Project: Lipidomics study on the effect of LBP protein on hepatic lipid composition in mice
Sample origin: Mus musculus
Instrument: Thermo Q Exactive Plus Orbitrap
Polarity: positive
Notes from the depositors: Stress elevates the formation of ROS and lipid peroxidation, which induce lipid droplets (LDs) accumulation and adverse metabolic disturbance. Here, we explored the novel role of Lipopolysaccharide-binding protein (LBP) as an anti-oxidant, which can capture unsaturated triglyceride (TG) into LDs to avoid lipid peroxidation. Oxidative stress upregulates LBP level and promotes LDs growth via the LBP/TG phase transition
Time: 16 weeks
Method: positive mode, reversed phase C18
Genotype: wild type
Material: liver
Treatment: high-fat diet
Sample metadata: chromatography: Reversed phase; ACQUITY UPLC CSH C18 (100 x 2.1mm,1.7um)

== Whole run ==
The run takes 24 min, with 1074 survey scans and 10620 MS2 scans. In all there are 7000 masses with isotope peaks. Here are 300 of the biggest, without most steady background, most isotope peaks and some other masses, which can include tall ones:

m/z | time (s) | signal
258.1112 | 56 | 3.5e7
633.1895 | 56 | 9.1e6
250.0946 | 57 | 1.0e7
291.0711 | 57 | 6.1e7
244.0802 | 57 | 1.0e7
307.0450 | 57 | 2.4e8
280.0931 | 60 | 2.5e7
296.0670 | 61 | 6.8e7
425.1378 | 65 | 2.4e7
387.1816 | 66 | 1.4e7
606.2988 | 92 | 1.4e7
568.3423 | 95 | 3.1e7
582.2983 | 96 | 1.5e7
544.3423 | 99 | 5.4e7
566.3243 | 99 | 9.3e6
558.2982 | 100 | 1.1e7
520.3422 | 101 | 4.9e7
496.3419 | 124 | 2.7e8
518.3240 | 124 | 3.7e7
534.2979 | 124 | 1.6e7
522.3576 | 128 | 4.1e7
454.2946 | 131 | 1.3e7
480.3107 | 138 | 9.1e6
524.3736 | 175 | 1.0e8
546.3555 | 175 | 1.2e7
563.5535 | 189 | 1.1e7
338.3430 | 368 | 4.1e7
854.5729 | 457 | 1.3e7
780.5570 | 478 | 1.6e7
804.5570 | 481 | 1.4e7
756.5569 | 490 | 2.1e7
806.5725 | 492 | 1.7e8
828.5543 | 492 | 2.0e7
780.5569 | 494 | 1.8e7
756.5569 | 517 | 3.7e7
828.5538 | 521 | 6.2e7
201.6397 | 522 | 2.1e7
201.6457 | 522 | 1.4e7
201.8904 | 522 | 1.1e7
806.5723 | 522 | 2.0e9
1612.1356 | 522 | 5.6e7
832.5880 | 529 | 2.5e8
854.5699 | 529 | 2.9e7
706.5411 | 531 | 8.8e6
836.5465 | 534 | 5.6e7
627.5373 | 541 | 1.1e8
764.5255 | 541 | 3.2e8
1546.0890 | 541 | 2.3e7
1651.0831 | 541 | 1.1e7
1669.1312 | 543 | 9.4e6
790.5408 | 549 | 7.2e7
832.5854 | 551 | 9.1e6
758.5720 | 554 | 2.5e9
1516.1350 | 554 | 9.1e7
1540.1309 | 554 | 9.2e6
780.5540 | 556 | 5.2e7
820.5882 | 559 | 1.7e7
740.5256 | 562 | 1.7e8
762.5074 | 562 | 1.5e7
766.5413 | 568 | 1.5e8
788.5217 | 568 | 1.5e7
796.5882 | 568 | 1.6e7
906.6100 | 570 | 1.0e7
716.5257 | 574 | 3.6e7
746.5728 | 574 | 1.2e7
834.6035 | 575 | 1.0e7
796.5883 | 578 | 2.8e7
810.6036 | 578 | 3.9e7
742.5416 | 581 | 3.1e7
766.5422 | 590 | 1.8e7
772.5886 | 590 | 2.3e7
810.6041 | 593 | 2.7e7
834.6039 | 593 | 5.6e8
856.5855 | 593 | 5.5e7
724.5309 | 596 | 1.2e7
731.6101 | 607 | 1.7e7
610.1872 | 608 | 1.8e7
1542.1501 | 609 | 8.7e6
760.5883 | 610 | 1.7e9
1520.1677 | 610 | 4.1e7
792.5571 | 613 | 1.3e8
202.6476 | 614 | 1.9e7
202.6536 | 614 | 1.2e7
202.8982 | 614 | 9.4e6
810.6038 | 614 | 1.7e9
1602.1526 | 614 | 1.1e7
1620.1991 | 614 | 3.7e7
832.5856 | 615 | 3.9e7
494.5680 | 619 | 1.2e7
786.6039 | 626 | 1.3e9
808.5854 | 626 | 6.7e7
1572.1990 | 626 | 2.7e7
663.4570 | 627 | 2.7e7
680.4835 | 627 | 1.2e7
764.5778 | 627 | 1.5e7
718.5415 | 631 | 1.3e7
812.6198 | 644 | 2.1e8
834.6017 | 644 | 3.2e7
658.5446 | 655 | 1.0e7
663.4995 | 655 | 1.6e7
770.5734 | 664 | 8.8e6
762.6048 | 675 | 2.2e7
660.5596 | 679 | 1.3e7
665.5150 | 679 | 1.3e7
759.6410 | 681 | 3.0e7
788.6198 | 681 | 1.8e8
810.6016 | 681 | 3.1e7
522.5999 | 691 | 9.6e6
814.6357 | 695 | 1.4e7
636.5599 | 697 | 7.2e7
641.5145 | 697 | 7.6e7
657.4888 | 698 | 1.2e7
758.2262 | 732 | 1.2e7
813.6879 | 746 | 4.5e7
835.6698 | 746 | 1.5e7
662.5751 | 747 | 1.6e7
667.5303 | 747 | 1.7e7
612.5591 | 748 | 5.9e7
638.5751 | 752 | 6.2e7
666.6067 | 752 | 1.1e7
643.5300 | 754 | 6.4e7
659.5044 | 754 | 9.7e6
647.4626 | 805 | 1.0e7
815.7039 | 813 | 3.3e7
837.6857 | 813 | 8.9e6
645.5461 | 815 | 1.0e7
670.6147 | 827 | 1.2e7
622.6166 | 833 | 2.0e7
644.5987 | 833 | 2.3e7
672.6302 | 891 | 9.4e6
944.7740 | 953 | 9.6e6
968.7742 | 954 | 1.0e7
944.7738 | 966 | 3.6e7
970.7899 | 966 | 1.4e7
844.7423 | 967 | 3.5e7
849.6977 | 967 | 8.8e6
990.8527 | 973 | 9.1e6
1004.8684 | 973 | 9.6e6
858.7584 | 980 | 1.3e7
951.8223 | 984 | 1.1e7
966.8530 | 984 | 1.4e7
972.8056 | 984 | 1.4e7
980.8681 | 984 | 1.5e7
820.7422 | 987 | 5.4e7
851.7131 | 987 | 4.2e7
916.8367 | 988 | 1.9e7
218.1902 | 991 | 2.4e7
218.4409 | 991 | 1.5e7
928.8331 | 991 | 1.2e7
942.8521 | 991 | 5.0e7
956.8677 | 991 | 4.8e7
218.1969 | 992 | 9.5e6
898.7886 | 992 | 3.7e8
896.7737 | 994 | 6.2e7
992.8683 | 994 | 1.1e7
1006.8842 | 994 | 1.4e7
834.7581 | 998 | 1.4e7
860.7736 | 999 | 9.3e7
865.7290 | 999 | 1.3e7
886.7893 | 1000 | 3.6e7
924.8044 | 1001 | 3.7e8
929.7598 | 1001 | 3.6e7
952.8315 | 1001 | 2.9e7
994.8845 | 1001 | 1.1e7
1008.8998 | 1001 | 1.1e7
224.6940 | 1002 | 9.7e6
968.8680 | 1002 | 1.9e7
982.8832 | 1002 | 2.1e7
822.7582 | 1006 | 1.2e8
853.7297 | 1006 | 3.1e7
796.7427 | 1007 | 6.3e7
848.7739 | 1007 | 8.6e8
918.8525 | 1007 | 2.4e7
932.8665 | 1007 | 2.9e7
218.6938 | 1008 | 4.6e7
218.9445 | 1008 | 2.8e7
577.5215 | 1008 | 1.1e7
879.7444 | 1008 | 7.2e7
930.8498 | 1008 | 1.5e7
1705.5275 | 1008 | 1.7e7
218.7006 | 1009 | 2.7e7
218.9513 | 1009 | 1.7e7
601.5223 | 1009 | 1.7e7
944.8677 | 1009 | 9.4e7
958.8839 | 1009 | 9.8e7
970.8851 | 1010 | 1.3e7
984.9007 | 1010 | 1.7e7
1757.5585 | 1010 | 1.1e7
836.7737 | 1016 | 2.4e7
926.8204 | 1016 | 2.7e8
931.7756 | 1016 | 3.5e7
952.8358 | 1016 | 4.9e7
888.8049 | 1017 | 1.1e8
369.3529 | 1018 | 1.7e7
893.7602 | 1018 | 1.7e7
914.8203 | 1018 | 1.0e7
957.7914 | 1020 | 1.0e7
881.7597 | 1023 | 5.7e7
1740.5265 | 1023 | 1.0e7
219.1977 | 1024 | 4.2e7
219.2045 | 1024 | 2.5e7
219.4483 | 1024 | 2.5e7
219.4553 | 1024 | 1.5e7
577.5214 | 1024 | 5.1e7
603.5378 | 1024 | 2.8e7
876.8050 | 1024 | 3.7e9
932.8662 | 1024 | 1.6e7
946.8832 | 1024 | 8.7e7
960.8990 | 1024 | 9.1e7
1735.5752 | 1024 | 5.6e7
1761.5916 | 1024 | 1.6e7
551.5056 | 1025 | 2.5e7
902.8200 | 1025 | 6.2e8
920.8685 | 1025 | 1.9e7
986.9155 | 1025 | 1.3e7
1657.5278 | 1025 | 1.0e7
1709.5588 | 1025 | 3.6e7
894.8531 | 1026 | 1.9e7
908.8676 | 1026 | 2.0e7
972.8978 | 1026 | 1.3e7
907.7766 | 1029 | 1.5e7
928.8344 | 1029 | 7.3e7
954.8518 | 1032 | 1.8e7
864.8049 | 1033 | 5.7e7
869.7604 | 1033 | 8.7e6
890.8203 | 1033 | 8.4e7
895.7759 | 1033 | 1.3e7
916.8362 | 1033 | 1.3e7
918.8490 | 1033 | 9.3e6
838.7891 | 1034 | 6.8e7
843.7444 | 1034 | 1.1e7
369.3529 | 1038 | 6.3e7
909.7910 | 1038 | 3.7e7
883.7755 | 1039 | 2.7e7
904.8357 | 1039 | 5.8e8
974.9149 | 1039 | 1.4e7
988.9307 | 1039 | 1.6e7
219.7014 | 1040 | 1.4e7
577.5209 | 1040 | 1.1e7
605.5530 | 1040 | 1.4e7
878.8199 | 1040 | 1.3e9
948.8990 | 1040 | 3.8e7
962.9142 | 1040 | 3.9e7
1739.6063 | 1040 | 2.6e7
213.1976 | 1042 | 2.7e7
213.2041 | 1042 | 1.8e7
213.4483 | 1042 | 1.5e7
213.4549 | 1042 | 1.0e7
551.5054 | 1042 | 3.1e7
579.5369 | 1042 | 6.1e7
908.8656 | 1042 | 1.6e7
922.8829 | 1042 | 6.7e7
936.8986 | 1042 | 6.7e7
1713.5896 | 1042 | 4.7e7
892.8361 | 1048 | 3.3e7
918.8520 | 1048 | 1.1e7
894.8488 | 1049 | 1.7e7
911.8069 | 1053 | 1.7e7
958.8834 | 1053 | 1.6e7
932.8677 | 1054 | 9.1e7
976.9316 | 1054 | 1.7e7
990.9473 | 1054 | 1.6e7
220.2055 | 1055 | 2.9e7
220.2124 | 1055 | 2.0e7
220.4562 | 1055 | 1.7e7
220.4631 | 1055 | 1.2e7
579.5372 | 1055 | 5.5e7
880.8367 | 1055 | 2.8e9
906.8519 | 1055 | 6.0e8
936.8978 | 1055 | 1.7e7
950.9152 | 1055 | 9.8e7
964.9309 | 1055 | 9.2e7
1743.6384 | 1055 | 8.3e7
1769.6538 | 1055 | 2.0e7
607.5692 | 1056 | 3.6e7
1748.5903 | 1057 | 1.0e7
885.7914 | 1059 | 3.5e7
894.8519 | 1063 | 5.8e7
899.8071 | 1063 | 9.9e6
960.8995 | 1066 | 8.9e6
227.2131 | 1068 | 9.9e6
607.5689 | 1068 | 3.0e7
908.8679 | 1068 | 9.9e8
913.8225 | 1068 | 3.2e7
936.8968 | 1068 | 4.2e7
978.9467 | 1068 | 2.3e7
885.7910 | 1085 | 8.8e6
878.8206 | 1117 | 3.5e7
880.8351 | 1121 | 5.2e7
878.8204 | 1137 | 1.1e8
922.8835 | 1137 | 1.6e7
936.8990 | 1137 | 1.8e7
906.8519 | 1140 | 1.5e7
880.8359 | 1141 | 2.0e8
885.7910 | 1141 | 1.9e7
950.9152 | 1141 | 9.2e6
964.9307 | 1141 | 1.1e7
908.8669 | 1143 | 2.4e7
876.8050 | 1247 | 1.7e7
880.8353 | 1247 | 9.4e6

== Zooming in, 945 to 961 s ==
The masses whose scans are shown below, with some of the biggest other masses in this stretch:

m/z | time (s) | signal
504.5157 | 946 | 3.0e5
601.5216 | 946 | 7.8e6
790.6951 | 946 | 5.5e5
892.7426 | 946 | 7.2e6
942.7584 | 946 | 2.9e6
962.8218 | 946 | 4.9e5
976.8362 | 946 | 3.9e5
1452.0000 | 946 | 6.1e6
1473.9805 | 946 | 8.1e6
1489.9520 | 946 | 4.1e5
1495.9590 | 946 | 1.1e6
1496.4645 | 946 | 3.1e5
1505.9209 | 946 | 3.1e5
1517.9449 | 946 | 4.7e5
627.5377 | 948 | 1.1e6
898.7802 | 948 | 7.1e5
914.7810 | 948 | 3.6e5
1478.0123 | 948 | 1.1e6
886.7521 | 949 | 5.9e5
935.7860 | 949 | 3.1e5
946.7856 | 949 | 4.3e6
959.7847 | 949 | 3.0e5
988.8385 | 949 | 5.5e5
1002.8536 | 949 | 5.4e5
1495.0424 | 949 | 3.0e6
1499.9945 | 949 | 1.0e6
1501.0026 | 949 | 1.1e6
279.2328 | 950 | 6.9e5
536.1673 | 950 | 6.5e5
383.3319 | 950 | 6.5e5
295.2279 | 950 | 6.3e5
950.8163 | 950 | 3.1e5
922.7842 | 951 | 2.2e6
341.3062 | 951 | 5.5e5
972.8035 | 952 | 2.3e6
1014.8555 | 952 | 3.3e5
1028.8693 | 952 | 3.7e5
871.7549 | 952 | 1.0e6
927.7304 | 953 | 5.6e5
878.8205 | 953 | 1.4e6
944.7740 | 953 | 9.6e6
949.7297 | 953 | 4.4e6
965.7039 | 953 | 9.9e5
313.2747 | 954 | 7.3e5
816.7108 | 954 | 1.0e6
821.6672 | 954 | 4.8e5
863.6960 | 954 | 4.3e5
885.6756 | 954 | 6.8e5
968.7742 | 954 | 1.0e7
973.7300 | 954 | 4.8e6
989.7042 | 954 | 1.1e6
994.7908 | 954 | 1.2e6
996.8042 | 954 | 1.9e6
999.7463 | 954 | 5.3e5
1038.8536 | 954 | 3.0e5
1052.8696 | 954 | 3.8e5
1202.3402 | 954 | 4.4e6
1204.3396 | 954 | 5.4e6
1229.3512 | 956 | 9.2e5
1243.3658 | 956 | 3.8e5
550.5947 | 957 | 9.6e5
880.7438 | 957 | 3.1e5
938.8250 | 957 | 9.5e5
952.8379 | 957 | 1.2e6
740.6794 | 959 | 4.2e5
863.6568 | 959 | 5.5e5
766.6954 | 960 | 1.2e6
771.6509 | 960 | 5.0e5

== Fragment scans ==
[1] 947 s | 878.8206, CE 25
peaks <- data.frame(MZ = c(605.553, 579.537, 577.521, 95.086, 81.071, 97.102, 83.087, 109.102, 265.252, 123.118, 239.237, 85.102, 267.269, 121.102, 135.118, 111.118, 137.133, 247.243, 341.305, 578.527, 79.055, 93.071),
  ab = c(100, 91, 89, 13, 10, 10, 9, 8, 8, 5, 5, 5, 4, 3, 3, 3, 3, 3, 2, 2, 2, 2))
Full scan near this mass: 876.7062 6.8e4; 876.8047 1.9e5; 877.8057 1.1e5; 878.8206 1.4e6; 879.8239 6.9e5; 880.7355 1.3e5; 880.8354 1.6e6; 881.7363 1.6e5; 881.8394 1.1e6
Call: [M+NH4]+ of TG 52:1, C55H104O6 (rule-based lipid annotation). Sum composition; the individual chains are not resolved.
Peaks:
  m/z 605.553 C39H73O4+
  m/z 123.118 C9H15+
  m/z 109.102 C8H13+
  m/z 97.102 C7H13+
  m/z 95.086 C7H11+
  m/z 85.102 C6H13+
  m/z 83.087 C6H11+
  m/z 81.071 C6H9+

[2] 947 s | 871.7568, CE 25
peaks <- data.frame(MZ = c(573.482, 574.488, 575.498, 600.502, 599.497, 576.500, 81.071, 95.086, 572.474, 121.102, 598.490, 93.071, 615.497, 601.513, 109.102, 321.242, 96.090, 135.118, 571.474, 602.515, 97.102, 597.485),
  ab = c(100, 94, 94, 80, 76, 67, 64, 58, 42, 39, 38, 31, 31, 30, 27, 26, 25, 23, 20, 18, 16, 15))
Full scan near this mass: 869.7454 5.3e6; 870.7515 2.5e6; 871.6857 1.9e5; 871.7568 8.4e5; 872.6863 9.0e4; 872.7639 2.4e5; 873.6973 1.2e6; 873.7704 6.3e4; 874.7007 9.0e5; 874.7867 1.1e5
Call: By mass alone: 135.118 C10H15+, 121.102 C9H13+, 109.102 C8H13+, 97.102 C7H13+, 95.086 C7H11+, 93.071 C7H9+, 81.071 C6H9+. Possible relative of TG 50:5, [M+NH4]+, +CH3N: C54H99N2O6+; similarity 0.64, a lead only.

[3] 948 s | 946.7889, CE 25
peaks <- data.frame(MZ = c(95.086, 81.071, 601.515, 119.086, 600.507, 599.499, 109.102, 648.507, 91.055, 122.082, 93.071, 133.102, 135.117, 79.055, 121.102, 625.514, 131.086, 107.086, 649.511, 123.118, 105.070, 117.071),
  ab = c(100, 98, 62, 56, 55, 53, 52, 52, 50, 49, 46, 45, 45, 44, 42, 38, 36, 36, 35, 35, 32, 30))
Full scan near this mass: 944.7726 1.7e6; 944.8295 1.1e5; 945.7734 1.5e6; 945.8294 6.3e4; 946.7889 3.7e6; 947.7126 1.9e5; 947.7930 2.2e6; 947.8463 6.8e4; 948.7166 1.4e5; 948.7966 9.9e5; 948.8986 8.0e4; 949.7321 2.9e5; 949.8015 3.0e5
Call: Composition C61H104NO6+; not identified further.
Peaks:
  m/z 649.511 C42H67NO4+•
  m/z 135.117 C10H15+
  m/z 133.102 C10H13+
  m/z 131.086 C10H11+
  m/z 123.118 C9H15+
  m/z 121.102 C9H13+
  m/z 119.086 C9H11+
  m/z 117.071 C9H9+
  m/z 109.102 C8H13+
  m/z 107.086 C8H11+
  m/z 105.070 C8H9+
  m/z 95.086 C7H11+
  m/z 93.071 C7H9+
  m/z 91.055 C7H7+
  m/z 81.071 C6H9+
  m/z 79.055 C6H7+

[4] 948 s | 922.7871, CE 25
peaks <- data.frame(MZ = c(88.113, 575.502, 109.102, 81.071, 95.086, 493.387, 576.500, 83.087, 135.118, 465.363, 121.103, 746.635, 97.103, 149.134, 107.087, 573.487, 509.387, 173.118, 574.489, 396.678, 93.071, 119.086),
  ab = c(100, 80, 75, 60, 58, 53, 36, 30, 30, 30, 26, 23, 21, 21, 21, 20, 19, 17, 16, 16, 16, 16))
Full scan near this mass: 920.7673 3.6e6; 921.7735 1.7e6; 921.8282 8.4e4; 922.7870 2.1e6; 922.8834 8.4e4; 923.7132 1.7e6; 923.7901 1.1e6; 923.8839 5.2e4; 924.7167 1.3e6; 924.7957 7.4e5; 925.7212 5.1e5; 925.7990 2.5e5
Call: Composition C59H104NO6+; not identified further. A better scan would help confirm this.
Peaks:
  m/z 746.635 C46H84NO6+
  m/z 574.489 C36H64NO4+
  m/z 509.387 C30H53O6+
  m/z 493.387 C37H49+
  m/z 465.363 C28H49O5+
  m/z 173.118 C9H17O3+
  m/z 149.134 C11H17+
  m/z 135.118 C10H15+
  m/z 121.103 C9H13+
  m/z 119.086 C9H11+
  m/z 109.102 C8H13+
  m/z 107.087 C8H11+
  m/z 97.103 C7H13+
  m/z 95.086 C7H11+
  m/z 93.071 C7H9+
  m/z 83.087 C6H11+
  m/z 81.071 C6H9+

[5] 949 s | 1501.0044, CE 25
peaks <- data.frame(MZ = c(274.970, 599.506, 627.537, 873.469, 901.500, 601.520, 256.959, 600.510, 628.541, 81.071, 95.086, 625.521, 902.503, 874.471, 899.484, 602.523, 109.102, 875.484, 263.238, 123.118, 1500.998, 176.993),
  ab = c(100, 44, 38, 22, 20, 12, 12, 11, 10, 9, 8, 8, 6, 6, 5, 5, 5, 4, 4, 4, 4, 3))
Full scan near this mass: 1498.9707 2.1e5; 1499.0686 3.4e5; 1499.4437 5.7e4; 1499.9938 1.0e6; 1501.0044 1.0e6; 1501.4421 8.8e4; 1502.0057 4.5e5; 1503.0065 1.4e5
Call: Best ion formula, uncertain: C83H146NaO17P2+. The selected precursor is its M+1 isotope peak.

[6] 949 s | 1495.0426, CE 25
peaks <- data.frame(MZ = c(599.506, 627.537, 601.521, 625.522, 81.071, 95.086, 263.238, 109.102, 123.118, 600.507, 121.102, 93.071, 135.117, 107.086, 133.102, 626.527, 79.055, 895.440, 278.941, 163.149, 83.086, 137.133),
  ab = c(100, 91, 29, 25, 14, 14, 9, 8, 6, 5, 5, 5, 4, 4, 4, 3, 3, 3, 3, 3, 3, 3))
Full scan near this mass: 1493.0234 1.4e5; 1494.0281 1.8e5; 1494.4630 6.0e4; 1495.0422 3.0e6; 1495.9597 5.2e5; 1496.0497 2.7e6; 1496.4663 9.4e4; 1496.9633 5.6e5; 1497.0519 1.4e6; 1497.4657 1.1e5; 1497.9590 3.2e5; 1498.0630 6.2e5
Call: Best ion formula, uncertain: C83H150NO17P2+. Much of the strong signal is not assigned to this ion.

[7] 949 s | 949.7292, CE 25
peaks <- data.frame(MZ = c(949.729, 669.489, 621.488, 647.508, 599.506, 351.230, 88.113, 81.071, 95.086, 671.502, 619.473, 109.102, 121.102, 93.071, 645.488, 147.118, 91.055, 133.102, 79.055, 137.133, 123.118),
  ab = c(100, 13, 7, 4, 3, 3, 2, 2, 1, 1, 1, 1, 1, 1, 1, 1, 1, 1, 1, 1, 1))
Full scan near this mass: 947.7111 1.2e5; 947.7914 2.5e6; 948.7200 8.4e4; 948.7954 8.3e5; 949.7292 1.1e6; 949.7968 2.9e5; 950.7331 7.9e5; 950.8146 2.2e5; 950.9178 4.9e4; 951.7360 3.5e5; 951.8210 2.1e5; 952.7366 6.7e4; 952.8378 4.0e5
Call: Likely formula C61H98O6 ([M+Na]+, ion C61H98NaO6+).
Peaks:
  m/z 949.729 C61H98NaO6+ (precursor)
  m/z 669.489 C43H66NaO4+
  m/z 645.488 C41H66NaO4+
  m/z 621.488 C39H66NaO4+
  m/z 619.473 C39H64NaO4+
  m/z 599.506 C37H68NaO4+
  m/z 147.118 C11H15+
  m/z 137.133 C10H17+
  m/z 133.102 C10H13+
  m/z 121.102 C9H13+
  m/z 109.102 C8H13+
  m/z 95.086 C7H11+
  m/z 93.071 C7H9+
  m/z 91.055 C7H7+
  m/z 81.071 C6H9+
  m/z 79.055 C6H7+

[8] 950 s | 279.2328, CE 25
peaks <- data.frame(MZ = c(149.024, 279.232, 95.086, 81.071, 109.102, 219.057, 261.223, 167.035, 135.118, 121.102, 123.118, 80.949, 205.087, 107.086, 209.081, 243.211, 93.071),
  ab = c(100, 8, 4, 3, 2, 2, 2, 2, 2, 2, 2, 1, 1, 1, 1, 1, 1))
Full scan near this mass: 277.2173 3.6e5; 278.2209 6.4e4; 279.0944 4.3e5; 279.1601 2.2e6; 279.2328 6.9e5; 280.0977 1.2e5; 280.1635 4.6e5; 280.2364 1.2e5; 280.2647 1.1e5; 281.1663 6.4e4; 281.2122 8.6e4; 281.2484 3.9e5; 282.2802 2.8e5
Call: Composition C18H31O2+; not identified further. A better scan would help confirm this. Much of the strong signal is not assigned to this ion. The spectrum may be mixed.

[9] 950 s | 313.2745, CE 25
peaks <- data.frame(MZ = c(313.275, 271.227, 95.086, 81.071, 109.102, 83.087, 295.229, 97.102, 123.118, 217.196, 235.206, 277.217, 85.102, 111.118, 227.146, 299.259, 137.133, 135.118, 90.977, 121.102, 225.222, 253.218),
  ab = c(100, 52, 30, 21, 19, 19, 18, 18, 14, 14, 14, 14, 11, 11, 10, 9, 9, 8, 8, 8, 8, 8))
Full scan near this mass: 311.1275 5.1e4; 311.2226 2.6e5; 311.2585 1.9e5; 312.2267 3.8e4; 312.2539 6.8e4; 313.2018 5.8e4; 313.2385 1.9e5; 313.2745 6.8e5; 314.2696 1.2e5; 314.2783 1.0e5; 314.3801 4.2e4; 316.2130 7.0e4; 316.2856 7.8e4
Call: Composition C19H37O3+; not identified further.
Peaks:
  m/z 313.275 C19H37O3+ (precursor)
  m/z 299.259 C18H35O3+
  m/z 253.218 C16H29O2+
  m/z 225.222 C15H29O+
  m/z 217.196 C16H25+
  m/z 137.133 C10H17+
  m/z 135.118 C10H15+
  m/z 123.118 C9H15+
  m/z 121.102 C9H13+
  m/z 111.118 C8H15+
  m/z 109.102 C8H13+
  m/z 97.102 C7H13+
  m/z 95.086 C7H11+
  m/z 85.102 C6H13+
  m/z 83.087 C6H11+
  m/z 81.071 C6H9+

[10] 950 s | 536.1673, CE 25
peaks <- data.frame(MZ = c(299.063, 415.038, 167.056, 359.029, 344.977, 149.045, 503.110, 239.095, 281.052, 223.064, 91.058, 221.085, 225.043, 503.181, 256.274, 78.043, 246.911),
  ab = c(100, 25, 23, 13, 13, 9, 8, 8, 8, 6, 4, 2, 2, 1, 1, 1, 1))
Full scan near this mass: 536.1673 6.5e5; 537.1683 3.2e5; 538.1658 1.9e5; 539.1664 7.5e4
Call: Reads as siloxane background ion.

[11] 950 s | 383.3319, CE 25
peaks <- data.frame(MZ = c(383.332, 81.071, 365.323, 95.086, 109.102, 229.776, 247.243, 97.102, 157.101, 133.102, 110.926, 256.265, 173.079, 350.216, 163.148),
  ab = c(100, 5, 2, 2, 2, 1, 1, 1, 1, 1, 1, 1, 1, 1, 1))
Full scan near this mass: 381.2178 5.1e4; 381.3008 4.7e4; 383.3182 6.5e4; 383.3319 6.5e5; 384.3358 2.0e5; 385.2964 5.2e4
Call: Composition C27H43O+; not identified further. Class: Steroids and steroid derivatives.
Peaks:
  m/z 383.332 C27H43O+ (precursor)
  m/z 365.323 C27H41+
  m/z 247.243 C18H31+
  m/z 133.102 C10H13+
  m/z 109.102 C8H13+
  m/z 97.102 C7H13+
  m/z 95.086 C7H11+
  m/z 81.071 C6H9+

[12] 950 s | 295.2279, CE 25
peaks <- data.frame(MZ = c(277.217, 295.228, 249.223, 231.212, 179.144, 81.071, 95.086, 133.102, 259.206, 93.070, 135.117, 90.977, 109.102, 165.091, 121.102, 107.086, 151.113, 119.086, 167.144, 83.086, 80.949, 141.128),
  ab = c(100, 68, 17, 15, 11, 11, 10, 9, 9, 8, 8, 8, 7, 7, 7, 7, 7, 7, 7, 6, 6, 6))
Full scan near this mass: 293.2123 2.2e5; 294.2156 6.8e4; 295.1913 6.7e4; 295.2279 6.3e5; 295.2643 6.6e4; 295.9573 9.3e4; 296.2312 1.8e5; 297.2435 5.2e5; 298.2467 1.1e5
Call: Likely formula C18H30O3 ([M+H]+, ion C18H31O3+).

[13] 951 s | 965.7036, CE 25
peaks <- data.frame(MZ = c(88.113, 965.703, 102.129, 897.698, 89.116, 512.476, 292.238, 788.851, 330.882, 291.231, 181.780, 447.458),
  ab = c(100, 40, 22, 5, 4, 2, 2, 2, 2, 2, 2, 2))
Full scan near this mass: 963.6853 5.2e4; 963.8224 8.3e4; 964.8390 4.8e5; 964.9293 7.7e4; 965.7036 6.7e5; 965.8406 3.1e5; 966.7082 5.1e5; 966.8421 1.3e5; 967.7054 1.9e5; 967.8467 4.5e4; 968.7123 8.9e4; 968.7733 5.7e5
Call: Comes out with scan 7, and together they fit one molecule, C61H98O6, as [M+Na]+ there and [M+K]+ here. That would make the ion C61H98KO6+.

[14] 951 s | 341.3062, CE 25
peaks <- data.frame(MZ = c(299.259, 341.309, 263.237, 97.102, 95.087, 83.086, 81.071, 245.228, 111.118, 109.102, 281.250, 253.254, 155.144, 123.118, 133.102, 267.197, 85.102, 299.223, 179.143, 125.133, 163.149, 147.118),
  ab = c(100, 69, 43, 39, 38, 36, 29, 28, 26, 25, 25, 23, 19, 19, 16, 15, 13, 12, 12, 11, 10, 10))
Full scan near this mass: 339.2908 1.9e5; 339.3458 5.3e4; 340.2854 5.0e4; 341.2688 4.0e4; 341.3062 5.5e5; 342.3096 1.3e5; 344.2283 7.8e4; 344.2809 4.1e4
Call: Likely formula C21H40O3 ([M+H]+, ion C21H41O3+).
Peaks:
  m/z 341.309 C21H41O3+ (precursor)
  m/z 281.250 C18H33O2+
  m/z 245.228 C18H29+
  m/z 163.149 C12H19+
  m/z 155.144 C10H19O+
  m/z 147.118 C11H15+
  m/z 133.102 C10H13+
  m/z 125.133 C9H17+
  m/z 123.118 C9H15+
  m/z 111.118 C8H15+
  m/z 109.102 C8H13+
  m/z 97.102 C7H13+
  m/z 95.087 C7H11+
  m/z 85.102 C6H13+
  m/z 83.086 C6H11+
  m/z 81.071 C6H9+

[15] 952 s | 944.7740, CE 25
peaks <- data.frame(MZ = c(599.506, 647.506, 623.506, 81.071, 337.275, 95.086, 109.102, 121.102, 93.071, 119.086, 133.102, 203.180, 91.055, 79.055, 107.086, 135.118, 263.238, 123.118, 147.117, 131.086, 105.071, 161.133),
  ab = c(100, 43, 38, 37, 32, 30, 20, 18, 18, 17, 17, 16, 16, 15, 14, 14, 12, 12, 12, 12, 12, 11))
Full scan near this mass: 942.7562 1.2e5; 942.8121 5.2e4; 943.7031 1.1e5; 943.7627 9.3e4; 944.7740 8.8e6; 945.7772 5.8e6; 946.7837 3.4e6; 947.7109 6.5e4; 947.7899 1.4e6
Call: Appears at about the same time as scan 7, and together they fit one molecule, C61H98O6, as [M+Na]+ there and [M+NH4]+ here. Lipid: TG 58:10 (C61H98O6, [M+NH4]+).
Peaks:
  m/z 203.180 C15H23+
  m/z 161.133 C12H17+
  m/z 147.117 C11H15+
  m/z 135.118 C10H15+
  m/z 133.102 C10H13+
  m/z 131.086 C10H11+
  m/z 123.118 C9H15+
  m/z 121.102 C9H13+
  m/z 119.086 C9H11+
  m/z 109.102 C8H13+
  m/z 107.086 C8H11+
  m/z 105.071 C8H9+
  m/z 95.086 C7H11+
  m/z 93.071 C7H9+
  m/z 91.055 C7H7+
  m/z 81.071 C6H9+
  m/z 79.055 C6H7+

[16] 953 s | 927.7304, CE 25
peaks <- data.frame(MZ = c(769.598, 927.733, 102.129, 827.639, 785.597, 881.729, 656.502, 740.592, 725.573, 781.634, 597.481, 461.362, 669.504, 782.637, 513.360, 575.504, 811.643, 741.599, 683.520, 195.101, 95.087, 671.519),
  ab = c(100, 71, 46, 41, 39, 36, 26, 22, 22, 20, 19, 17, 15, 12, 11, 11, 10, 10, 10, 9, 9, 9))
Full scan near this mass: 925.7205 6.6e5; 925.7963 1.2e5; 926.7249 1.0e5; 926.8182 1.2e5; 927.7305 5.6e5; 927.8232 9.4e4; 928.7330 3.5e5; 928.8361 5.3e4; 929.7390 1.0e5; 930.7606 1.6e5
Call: Losses from the precursor: CH2O2 to 881.729. By mass alone: 102.129 C6H16N+, 95.087 C7H11+.

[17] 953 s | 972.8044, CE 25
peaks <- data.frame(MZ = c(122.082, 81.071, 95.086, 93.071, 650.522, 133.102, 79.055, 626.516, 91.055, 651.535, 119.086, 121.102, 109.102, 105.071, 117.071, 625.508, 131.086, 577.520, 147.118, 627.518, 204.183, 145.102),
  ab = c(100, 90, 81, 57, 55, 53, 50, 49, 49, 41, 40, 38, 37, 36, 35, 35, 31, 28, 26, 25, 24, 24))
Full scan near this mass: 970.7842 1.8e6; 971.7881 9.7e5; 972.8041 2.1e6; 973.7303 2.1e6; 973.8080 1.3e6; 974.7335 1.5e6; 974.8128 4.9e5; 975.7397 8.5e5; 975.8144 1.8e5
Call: Best ion formula, uncertain: C63H106NO6+.
Peaks:
  m/z 627.518 C44H67O2+
  m/z 147.118 C11H15+
  m/z 145.102 C11H13+
  m/z 133.102 C10H13+
  m/z 131.086 C10H11+
  m/z 121.102 C9H13+
  m/z 119.086 C9H11+
  m/z 117.071 C9H9+
  m/z 109.102 C8H13+
  m/z 105.071 C8H9+
  m/z 95.086 C7H11+
  m/z 93.071 C7H9+
  m/z 91.055 C7H7+
  m/z 81.071 C6H9+
  m/z 79.055 C6H7+

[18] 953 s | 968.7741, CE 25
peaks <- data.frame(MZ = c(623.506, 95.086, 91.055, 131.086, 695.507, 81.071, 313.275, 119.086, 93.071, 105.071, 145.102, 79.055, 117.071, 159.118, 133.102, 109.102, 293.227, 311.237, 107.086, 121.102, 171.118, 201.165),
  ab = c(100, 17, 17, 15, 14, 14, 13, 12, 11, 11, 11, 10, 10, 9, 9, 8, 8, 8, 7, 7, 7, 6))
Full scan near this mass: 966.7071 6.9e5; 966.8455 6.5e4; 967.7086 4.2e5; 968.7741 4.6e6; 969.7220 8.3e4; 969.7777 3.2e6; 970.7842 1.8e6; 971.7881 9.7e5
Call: Lipid: TG 60:12 (C63H98O6, [M+NH4]+). Sum composition; the individual chains are not resolved.
Peaks:
  m/z 695.507 C47H67O4+
  m/z 201.165 C15H21+
  m/z 171.118 C13H15+
  m/z 159.118 C12H15+
  m/z 145.102 C11H13+
  m/z 133.102 C10H13+
  m/z 131.086 C10H11+
  m/z 121.102 C9H13+
  m/z 119.086 C9H11+
  m/z 117.071 C9H9+
  m/z 109.102 C8H13+
  m/z 107.086 C8H11+
  m/z 105.071 C8H9+
  m/z 95.086 C7H11+
  m/z 93.071 C7H9+
  m/z 91.055 C7H7+
  m/z 81.071 C6H9+
  m/z 79.055 C6H7+

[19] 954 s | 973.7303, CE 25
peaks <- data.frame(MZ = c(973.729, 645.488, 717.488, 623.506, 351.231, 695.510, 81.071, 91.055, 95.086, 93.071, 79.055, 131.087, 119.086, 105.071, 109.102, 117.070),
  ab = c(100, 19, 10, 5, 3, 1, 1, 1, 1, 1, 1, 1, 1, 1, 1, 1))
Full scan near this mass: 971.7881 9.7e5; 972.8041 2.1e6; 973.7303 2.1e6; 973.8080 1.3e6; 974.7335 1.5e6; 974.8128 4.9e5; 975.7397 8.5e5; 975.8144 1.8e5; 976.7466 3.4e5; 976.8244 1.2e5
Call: Elutes with scan 18, and together they fit one molecule, C63H98O6, as [M+NH4]+ there and [M+Na]+ here. The ion is then C63H98NaO6+.
Peaks:
  m/z 973.729 C63H98NaO6+ (precursor)
  m/z 695.510 C47H67O4+
  m/z 645.488 C41H66NaO4+
  m/z 131.087 C10H11+
  m/z 95.086 C7H11+
  m/z 93.071 C7H9+
  m/z 91.055 C7H7+
  m/z 81.071 C6H9+
  m/z 79.055 C6H7+

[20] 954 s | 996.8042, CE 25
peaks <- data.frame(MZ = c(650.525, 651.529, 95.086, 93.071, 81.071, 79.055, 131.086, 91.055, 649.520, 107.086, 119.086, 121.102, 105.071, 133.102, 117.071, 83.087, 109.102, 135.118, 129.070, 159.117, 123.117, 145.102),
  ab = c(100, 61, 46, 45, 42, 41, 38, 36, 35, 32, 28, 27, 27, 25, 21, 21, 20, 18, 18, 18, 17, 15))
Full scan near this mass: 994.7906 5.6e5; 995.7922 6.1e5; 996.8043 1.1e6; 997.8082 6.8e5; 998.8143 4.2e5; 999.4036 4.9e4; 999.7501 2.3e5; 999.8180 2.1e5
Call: Composition C65H106NO6+; not identified further. Class: Glycerolipids. A better scan would help confirm this.
Peaks:
  m/z 651.529 C42H69NO4+•
  m/z 145.102 C11H13+
  m/z 135.118 C10H15+
  m/z 133.102 C10H13+
  m/z 131.086 C10H11+
  m/z 129.070 C10H9+
  m/z 123.117 C9H15+
  m/z 121.102 C9H13+
  m/z 119.086 C9H11+
  m/z 117.071 C9H9+
  m/z 109.102 C8H13+
  m/z 107.086 C8H11+
  m/z 105.071 C8H9+
  m/z 95.086 C7H11+
  m/z 93.071 C7H9+
  m/z 91.055 C7H7+
  m/z 83.087 C6H11+
  m/z 81.071 C6H9+
  m/z 79.055 C6H7+

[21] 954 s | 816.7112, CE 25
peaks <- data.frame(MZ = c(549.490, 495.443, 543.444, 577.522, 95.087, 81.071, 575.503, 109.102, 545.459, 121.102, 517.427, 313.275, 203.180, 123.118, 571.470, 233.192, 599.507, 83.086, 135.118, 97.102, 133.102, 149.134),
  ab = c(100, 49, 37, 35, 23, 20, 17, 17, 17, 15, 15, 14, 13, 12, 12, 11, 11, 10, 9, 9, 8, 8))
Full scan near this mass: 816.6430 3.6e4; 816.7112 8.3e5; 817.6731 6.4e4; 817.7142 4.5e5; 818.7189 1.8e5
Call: Level 3: TG 48:4 | C51H90O6 | [M+NH4]+.
Peaks:
  m/z 599.507 C39H67O4+
  m/z 577.522 C37H69O4+
  m/z 545.459 C35H61O4+
  m/z 543.444 C35H59O4+
  m/z 495.443 C31H59O4+
  m/z 233.192 C16H25O+
  m/z 203.180 C15H23+
  m/z 149.134 C11H17+
  m/z 135.118 C10H15+
  m/z 133.102 C10H13+
  m/z 123.118 C9H15+
  m/z 121.102 C9H13+
  m/z 109.102 C8H13+
  m/z 97.102 C7H13+
  m/z 95.087 C7H11+
  m/z 83.086 C6H11+
  m/z 81.071 C6H9+

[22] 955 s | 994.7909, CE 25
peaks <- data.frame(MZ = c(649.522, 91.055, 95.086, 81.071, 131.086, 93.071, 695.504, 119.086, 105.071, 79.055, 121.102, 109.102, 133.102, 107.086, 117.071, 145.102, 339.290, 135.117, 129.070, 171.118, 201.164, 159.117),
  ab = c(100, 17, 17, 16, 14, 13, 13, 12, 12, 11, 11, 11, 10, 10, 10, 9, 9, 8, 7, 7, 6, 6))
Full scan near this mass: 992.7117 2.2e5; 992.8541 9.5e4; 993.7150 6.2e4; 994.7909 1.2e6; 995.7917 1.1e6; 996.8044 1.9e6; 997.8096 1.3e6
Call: Best ion formula, uncertain: C65H104NO6+.
Peaks:
  m/z 649.522 C43H69O4+
  m/z 171.118 C13H15+
  m/z 159.117 C12H15+
  m/z 145.102 C11H13+
  m/z 135.117 C10H15+
  m/z 133.102 C10H13+
  m/z 131.086 C10H11+
  m/z 129.070 C10H9+
  m/z 121.102 C9H13+
  m/z 119.086 C9H11+
  m/z 117.071 C9H9+
  m/z 109.102 C8H13+
  m/z 107.086 C8H11+
  m/z 105.071 C8H9+
  m/z 95.086 C7H11+
  m/z 93.071 C7H9+
  m/z 91.055 C7H7+
  m/z 81.071 C6H9+
  m/z 79.055 C6H7+

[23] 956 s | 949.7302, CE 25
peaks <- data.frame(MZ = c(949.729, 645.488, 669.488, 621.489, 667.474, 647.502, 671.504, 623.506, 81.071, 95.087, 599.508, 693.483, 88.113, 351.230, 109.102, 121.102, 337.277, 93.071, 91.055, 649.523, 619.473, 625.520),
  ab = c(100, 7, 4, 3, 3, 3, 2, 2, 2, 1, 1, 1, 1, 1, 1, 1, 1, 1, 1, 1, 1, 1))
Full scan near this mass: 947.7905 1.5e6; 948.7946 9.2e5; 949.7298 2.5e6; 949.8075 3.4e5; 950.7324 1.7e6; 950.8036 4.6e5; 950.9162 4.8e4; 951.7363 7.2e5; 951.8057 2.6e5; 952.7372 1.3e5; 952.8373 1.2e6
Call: Comes out with scan 15, and the two masses fit one molecule, C61H98O6, as [M+NH4]+ there and [M+Na]+ here. That would make the ion C61H98NaO6+.
Peaks:
  m/z 949.729 C61H98NaO6+ (precursor)
  m/z 671.504 C43H68NaO4+
  m/z 669.488 C43H66NaO4+
  m/z 667.474 C43H64NaO4+
  m/z 645.488 C41H66NaO4+
  m/z 625.520 C39H70NaO4+
  m/z 621.489 C39H66NaO4+
  m/z 619.473 C39H64NaO4+
  m/z 337.277 C21H37O3+
  m/z 121.102 C9H13+
  m/z 109.102 C8H13+
  m/z 95.087 C7H11+
  m/z 93.071 C7H9+
  m/z 91.055 C7H7+
  m/z 81.071 C6H9+

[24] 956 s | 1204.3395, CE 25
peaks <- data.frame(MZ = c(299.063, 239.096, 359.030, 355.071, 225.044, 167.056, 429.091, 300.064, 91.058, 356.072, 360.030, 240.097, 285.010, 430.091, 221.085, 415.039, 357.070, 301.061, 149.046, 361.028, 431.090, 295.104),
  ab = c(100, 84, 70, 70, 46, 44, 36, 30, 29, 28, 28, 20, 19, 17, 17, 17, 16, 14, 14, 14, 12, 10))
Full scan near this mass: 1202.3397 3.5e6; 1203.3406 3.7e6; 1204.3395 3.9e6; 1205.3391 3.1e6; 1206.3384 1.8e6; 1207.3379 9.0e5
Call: Reads as siloxane background ion.

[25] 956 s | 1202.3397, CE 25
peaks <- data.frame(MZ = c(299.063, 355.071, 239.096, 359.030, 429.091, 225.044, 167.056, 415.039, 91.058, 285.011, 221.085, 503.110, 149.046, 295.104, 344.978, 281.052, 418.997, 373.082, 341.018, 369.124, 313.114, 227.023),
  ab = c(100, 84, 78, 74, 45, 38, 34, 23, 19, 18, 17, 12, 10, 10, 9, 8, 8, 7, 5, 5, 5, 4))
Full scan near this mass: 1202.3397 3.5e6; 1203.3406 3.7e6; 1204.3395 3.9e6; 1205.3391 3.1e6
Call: Reads as siloxane background ion.

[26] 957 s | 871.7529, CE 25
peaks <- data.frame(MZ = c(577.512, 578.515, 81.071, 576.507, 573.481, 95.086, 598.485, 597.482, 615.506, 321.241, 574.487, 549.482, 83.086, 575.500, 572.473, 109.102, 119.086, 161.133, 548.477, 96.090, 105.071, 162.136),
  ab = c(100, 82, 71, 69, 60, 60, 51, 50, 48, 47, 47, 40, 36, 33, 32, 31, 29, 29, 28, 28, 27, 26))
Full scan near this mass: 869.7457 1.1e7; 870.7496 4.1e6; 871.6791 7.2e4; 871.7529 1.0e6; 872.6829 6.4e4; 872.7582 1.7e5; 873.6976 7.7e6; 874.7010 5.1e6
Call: Composition C54H99N2O6+; not identified further. This ion alone may not settle the call.
Peaks:
  m/z 615.506 C39H67O5+
  m/z 597.482 C38H63NO4+•
  m/z 577.512 C36H67NO4+•
  m/z 574.487 C36H64NO4+
  m/z 573.481 C36H63NO4+•
  m/z 572.473 C36H62NO4+
  m/z 549.482 C34H63NO4+•
  m/z 321.241 C15H33N2O5+
  m/z 161.133 C12H17+
  m/z 119.086 C9H11+
  m/z 109.102 C8H13+
  m/z 105.071 C8H9+
  m/z 95.086 C7H11+
  m/z 83.086 C6H11+
  m/z 81.071 C6H9+

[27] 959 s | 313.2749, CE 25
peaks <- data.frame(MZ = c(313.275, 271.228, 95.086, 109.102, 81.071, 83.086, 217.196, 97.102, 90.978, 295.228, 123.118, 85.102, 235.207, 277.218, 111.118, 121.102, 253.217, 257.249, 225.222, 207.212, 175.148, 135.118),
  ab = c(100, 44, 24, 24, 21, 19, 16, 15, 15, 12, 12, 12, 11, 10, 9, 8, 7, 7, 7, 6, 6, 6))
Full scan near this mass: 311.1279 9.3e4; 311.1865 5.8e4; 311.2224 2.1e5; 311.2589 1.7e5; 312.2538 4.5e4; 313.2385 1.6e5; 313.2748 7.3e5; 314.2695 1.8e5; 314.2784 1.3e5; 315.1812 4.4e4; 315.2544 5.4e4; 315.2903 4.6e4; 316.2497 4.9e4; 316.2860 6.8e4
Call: Composition C19H37O3+; not identified further.
Peaks:
  m/z 313.275 C19H37O3+ (precursor)
  m/z 271.228 C16H31O3+
  m/z 257.249 C16H33O2+
  m/z 225.222 C15H29O+
  m/z 217.196 C16H25+
  m/z 207.212 C15H27+
  m/z 135.118 C10H15+
  m/z 123.118 C9H15+
  m/z 121.102 C9H13+
  m/z 111.118 C8H15+
  m/z 109.102 C8H13+
  m/z 97.102 C7H13+
  m/z 95.086 C7H11+
  m/z 85.102 C6H13+
  m/z 83.086 C6H11+
  m/z 81.071 C6H9+

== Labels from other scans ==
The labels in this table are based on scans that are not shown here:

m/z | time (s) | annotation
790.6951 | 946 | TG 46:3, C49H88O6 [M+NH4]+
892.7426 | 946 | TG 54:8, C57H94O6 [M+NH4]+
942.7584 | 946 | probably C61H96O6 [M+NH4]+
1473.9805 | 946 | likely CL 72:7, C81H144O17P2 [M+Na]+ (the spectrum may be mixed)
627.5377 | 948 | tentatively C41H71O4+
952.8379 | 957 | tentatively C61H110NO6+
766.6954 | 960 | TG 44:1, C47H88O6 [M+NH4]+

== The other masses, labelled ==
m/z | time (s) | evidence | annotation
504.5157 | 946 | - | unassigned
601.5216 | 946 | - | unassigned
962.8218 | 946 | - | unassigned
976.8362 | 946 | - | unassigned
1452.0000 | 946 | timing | probably [M+H]+ of the molecule that gives 1473.9805 (likely CL 72:7)
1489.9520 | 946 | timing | probably [M+K]+ of the molecule that gives 1473.9805 (likely CL 72:7)
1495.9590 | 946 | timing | probably [M+2Na-H]+ of the molecule that gives 1473.9805 (likely CL 72:7)
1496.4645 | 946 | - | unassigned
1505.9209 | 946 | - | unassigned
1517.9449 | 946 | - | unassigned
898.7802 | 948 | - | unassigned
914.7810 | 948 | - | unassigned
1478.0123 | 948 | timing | probably [M+H]+ of the molecule that gives 1495.0424 (tentatively C83H146O17P2)
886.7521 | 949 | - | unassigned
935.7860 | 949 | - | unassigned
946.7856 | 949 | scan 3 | C61H104NO6+
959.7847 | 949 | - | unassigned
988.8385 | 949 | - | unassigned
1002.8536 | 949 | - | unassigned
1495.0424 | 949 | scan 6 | tentatively C83H150NO17P2+ (the spectrum may be mixed), which with 1478.0123 and 1499.9945 fits [M+NH4]+ of C83H146O17P2
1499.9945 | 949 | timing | probably [M+Na]+ of the molecule that gives 1495.0424 (tentatively C83H146O17P2)
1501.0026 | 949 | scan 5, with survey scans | probably an isotope peak of 1499.9945
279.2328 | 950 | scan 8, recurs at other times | probably C18H31O2+ (the spectrum may be mixed) (perhaps background, or a peak's tail)
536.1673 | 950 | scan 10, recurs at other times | probably a siloxane background ion (perhaps background, or a peak's tail)
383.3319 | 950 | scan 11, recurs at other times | C27H43O+ (perhaps background, or a peak's tail)
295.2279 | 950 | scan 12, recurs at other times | probably C18H30O3 [M+H]+ (perhaps background, or a peak's tail)
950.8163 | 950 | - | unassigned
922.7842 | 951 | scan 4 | probably C59H104NO6+
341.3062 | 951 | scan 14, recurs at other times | probably C21H40O3 [M+H]+ (perhaps background, or a peak's tail)
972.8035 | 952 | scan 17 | tentatively C63H106NO6+
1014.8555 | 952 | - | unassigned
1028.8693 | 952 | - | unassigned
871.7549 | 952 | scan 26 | probably C54H99N2O6+
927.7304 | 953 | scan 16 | unassigned
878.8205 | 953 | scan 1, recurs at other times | TG 52:1, C55H104O6 [M+NH4]+ (perhaps background, or a peak's tail)
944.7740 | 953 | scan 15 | TG 58:10, C61H98O6 [M+NH4]+
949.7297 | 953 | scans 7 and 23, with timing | probably [M+Na]+ of the molecule that gives 944.7740 (TG 58:10)
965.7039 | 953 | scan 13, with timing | probably [M+K]+ of the molecule that gives 944.7740 (TG 58:10)
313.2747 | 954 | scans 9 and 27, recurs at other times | C19H37O3+ (perhaps background, or a peak's tail)
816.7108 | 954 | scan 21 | TG 48:4, C51H90O6 [M+NH4]+
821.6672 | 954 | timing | probably [M+Na]+ of the molecule that gives 816.7108 (TG 48:4)
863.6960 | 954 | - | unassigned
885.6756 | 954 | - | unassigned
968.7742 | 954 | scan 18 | TG 60:12, C63H98O6 [M+NH4]+
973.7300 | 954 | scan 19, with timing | probably [M+Na]+ of the molecule that gives 968.7742 (TG 60:12)
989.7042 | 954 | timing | probably [M+K]+ of the molecule that gives 968.7742 (TG 60:12)
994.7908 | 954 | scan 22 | tentatively C65H104NO6+
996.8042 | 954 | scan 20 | probably C65H106NO6+
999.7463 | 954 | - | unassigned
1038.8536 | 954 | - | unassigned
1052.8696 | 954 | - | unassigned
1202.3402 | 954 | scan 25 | probably a siloxane background ion
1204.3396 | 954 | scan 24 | probably a siloxane background ion
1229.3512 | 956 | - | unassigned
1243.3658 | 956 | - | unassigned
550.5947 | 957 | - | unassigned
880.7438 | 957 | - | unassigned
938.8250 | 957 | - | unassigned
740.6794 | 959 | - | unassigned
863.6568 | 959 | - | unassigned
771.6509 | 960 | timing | probably [M+Na]+ of the molecule that gives 766.6954 (TG 44:1)

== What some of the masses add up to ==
- At 946 s, 4 masses probably come from one molecule, likely CL 72:7 (C81H144O17P2): 1473.9805 [M+Na]+, 1452.0000 [M+H]+, 1489.9520 [M+K]+ and 1495.9590 [M+2Na-H]+.
- At 949 s, 3 masses probably come from one molecule, C83H146O17P2: 1495.0424 [M+NH4]+, 1478.0123 [M+H]+ and 1499.9945 [M+Na]+.
- At 953 s, 3 masses probably come from one molecule, TG 58:10 (C61H98O6): 944.7740 [M+NH4]+, 949.7297 [M+Na]+ and 965.7039 [M+K]+.
- At 954 s, 3 masses probably come from one molecule, TG 60:12 (C63H98O6): 968.7742 [M+NH4]+, 973.7300 [M+Na]+ and 989.7042 [M+K]+.
- At 954 s, 2 masses probably come from one molecule, TG 48:4 (C51H90O6): 816.7108 [M+NH4]+ and 821.6672 [M+Na]+.
- At 960 s, 2 masses probably come from one molecule, TG 44:1 (C47H88O6): 766.6954 [M+NH4]+ and 771.6509 [M+Na]+.